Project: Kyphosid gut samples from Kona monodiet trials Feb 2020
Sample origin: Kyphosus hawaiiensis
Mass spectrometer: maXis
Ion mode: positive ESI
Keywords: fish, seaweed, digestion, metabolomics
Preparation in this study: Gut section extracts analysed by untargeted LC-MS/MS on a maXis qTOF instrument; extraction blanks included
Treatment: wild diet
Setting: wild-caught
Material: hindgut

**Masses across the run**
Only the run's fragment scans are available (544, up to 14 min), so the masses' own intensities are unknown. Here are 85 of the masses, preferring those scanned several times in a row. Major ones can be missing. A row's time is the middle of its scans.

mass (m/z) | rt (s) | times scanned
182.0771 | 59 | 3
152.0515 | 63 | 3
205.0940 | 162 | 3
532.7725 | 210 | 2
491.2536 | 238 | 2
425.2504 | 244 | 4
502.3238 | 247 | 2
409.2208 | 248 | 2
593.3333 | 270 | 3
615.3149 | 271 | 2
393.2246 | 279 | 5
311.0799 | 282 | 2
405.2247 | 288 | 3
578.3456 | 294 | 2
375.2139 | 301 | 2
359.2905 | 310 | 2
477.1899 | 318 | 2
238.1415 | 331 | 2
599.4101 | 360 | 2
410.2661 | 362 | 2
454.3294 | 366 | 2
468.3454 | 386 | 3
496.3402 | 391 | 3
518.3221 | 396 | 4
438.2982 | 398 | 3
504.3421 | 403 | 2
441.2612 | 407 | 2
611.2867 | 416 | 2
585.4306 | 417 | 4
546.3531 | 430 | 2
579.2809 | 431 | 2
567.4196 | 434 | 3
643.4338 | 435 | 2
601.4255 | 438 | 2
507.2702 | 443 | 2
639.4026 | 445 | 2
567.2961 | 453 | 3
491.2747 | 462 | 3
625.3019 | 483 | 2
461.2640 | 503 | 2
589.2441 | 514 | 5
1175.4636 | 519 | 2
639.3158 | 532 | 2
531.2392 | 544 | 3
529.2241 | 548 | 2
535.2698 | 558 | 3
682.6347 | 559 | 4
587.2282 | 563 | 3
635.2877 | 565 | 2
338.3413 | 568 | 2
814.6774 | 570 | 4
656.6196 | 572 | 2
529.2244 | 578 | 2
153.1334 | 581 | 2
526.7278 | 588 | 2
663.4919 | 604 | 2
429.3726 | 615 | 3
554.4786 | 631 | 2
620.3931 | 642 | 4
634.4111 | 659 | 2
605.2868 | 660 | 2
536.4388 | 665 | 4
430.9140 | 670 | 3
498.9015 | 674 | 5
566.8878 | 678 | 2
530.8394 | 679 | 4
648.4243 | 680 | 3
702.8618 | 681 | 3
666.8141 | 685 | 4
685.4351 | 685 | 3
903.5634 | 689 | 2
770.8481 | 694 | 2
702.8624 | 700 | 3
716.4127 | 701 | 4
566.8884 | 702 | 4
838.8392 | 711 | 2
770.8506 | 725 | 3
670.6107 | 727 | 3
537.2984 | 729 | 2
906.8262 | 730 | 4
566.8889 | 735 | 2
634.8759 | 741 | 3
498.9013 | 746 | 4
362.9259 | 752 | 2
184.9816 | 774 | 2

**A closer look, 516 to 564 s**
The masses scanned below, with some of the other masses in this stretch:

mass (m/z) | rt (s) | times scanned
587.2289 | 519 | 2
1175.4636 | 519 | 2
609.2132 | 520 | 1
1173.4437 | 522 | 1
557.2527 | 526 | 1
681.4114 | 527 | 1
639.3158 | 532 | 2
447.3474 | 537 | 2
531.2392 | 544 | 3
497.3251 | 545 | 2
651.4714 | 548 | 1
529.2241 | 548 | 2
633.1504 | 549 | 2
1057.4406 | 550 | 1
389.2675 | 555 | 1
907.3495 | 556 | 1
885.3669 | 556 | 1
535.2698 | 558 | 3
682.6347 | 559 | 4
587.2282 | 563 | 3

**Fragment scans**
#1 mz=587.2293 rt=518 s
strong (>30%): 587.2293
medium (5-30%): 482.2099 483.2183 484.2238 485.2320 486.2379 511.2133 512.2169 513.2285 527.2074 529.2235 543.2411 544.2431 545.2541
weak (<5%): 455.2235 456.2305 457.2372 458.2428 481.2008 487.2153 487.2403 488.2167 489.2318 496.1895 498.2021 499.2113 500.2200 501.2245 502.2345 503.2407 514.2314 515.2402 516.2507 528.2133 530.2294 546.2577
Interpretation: Ranked ion formulas (unconfirmed): C22H39N2O16+ 0.15. Mass differences fit CO2 to 543.2411, C2H4O2 to 527.2074, C2H2O3 to 513.2285.

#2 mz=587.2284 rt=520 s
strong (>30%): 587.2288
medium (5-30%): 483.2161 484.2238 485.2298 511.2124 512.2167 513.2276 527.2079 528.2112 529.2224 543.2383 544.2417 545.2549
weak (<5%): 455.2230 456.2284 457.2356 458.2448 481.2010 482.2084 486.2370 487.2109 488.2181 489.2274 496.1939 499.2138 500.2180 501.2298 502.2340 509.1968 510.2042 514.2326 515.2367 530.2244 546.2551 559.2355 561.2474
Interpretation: Mass differences fit CO2 to 543.2383, C2H4O2 to 527.2079, C2H2O3 to 513.2276, C3H2O3 to 501.2298.

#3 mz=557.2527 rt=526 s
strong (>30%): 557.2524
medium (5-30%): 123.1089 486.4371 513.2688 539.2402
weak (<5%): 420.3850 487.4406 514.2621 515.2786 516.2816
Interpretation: Ion formula probably C32H38NaO7+. A better scan would help confirm this.

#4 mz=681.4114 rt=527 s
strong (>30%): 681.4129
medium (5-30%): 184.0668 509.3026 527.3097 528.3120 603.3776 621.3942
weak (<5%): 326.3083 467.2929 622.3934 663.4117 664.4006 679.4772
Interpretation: The ion is C42H58NaO6+. A better scan would help confirm this.

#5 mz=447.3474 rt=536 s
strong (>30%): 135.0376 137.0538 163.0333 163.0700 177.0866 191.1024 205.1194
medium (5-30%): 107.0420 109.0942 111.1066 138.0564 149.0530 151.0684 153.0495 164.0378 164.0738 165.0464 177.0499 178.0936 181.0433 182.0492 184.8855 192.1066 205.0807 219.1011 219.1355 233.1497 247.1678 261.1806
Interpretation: Ion formula probably C28H47O4+. Much of the strong signal is not assigned to this ion.

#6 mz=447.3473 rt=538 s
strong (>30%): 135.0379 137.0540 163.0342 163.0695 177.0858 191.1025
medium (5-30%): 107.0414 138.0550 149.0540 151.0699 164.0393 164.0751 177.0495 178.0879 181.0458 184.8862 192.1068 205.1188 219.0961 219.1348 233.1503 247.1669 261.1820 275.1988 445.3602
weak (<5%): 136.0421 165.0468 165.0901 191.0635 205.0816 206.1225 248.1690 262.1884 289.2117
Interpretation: Ion formula probably C28H47O4+. Much of the strong signal is not assigned to this ion.

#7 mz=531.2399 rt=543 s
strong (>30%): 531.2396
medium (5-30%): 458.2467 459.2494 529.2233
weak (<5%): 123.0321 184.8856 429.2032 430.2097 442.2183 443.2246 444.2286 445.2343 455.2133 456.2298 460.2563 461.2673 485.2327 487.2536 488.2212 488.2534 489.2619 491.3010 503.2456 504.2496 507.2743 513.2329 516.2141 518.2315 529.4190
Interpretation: Ion formula probably C33H31N4O3+.

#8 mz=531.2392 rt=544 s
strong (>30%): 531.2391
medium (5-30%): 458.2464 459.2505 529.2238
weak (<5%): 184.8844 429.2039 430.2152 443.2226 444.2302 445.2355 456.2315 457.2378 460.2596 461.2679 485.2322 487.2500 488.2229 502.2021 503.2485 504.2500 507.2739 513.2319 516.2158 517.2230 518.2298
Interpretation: Ion formula probably C33H31N4O3+.

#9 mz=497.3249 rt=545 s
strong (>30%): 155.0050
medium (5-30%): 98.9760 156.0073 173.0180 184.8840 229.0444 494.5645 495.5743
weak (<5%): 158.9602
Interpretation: Probably LPG O-18:1, C24H49O8P, as [M+H]+. A better scan would help confirm this. (p = 0.81)

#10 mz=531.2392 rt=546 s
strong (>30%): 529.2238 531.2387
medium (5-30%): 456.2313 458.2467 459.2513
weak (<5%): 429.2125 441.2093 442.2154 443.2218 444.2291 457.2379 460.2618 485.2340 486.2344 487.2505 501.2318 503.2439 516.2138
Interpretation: Ion formula probably C33H31N4O3+.

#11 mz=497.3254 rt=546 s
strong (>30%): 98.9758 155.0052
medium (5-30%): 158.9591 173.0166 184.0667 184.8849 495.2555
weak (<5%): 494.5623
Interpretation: A weak lead: LPG O-18:1, C24H49O8P, [M+H]+. A better scan would help confirm this. (p = 0.57)

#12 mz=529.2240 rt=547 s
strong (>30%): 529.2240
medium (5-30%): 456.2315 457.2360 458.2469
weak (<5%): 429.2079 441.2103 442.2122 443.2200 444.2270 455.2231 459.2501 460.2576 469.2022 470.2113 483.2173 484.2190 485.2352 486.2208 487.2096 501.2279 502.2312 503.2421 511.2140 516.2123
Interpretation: Mass differences fit CO to 501.2279, CO2 to 485.2352.

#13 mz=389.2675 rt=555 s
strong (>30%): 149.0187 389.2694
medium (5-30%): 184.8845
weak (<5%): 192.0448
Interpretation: Ion formula probably C24H37O4+. A better scan would help confirm this.

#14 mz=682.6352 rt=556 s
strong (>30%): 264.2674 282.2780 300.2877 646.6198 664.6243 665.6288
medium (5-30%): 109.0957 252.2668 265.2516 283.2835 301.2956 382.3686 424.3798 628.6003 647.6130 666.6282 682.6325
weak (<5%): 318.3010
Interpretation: A weak lead: Cer 42:1;O4, C42H83NO5, [M+H]+. (p = 0.52).
Fragment ions:
  682.6325 = C42H84NO5+ precursor
  664.6243 = C42H82NO4+ loss of H2O
  424.3798 = C26H50NO3+
  382.3686 = C24H48NO2+
  318.3010 = C18H40NO3+
  282.2780 = C18H36NO+
  265.2516 = C18H33O+
  264.2674 = C18H34N+

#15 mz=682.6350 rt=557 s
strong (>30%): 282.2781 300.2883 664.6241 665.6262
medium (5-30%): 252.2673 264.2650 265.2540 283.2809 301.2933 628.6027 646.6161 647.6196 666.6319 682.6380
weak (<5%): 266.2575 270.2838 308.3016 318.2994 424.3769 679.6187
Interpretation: A weak lead: Cer 42:1;O4, C42H83NO5, [M+H]+. (p = 0.52).
Fragment ions:
  682.6380 = C42H84NO5+ precursor
  664.6241 = C42H82NO4+ loss of H2O
  646.6161 = C42H80NO3+ loss of 2 H2O
  628.6027 = C42H78NO2+ loss of 3 H2O
  318.2994 = C18H40NO3+
  300.2883 = C18H38NO2+
  282.2781 = C18H36NO+
  265.2540 = C18H33O+
  252.2673 = C17H34N+

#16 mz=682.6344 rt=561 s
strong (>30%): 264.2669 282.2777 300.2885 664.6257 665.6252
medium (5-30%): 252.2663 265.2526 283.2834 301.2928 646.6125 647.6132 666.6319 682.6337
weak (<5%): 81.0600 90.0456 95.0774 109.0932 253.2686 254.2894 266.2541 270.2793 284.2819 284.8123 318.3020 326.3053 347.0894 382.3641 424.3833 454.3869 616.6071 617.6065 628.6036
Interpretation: A weak lead: Cer 42:1;O4, C42H83NO5, [M+H]+. (p = 0.52).
Fragment ions:
  682.6337 = C42H84NO5+ precursor
  664.6257 = C42H82NO4+ loss of H2O
  646.6125 = C42H80NO3+ loss of 2 H2O
  628.6036 = C42H78NO2+ loss of 3 H2O
  300.2885 = C18H38NO2+
  282.2777 = C18H36NO+
  265.2526 = C18H33O+

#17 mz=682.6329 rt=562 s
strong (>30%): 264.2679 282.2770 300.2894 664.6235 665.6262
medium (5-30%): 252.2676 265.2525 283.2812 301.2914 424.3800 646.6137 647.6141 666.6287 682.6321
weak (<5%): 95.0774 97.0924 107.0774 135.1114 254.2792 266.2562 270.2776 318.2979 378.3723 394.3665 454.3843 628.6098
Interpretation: The ion is C42H84NO5+. (p = 1.00).
Fragment ions:
  682.6321 = C42H84NO5+ precursor
  664.6235 = C42H82NO4+ loss of H2O
  646.6137 = C42H80NO3+ loss of 2 H2O
  424.3800 = C26H50NO3+
  300.2894 = C18H38NO2+
  265.2525 = C18H33O+
  264.2679 = C18H34N+
  252.2676 = C17H34N+

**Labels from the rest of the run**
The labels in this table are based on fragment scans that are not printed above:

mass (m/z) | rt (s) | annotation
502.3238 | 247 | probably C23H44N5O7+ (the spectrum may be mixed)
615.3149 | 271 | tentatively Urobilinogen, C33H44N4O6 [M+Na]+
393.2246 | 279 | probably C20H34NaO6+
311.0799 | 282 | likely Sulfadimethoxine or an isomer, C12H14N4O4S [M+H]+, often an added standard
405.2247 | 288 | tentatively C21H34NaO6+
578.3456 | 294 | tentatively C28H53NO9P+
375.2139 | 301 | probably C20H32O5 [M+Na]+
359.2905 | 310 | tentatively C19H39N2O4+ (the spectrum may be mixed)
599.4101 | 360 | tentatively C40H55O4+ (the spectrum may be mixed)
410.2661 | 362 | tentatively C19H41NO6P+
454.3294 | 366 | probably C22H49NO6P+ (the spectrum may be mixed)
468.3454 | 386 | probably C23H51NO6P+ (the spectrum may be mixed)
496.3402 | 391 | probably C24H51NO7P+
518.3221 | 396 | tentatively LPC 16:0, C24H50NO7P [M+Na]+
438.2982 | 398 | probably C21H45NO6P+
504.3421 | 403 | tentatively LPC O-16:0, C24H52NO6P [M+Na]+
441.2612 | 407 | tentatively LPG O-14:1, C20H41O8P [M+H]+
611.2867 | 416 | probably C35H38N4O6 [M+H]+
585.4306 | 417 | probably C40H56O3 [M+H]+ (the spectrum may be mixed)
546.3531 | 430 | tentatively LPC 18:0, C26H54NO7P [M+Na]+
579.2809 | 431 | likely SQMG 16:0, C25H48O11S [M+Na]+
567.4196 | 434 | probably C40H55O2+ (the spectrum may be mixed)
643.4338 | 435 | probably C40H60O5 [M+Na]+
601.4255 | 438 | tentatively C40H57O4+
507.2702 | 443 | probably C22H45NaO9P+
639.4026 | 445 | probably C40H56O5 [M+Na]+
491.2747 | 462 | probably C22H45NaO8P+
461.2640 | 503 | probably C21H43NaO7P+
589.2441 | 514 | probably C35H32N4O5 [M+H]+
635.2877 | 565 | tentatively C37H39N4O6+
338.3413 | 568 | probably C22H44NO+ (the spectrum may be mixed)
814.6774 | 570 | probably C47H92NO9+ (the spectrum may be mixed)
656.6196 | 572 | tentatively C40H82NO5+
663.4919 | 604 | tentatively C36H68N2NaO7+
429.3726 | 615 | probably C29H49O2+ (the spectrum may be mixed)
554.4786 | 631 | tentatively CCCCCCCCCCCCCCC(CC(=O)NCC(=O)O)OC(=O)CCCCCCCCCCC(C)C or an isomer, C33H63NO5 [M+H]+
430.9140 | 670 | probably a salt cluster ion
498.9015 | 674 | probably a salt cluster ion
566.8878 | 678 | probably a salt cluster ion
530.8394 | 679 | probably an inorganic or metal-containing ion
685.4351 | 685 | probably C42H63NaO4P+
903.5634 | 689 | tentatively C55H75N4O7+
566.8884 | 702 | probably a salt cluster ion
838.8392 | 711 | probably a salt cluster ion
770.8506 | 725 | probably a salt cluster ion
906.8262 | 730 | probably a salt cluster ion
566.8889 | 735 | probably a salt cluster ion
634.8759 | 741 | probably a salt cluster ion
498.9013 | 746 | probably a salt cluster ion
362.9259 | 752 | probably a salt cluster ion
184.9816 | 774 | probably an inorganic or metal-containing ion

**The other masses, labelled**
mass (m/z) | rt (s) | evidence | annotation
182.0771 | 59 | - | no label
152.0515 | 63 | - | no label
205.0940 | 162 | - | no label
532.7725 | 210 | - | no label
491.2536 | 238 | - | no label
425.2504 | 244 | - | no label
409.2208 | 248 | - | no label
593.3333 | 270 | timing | probably [M+H]+ of the molecule that gives 615.3149 (tentatively Urobilinogen)
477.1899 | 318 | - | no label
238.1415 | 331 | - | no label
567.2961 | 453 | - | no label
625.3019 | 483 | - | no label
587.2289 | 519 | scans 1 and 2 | no label
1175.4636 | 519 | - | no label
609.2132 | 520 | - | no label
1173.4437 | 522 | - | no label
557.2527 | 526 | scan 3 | tentatively C32H38NaO7+
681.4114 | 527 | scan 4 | probably C42H58NaO6+
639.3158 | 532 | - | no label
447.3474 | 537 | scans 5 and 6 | tentatively C28H47O4+ (the spectrum may be mixed)
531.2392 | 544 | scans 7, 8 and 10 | tentatively C33H31N4O3+
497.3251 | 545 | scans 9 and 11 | likely LPG O-18:1, C24H49O8P [M+H]+
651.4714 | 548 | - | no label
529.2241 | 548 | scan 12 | no label
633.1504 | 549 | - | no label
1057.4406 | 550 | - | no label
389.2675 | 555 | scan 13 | tentatively C24H37O4+
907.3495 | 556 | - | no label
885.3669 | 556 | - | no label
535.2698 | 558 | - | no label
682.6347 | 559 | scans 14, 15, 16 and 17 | tentatively Cer 42:1;O4, C42H83NO5 [M+H]+
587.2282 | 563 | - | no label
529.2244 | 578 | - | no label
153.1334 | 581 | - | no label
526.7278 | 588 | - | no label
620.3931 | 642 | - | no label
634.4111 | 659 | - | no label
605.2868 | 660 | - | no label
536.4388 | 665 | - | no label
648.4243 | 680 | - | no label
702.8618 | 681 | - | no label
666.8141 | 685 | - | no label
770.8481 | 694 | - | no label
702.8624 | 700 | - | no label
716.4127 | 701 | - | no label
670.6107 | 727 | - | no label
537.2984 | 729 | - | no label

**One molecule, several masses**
- At 271 s, 2 masses probably come from one molecule, tentatively Urobilinogen (C33H44N4O6): 615.3149 [M+Na]+ and 593.3333 [M+H]+.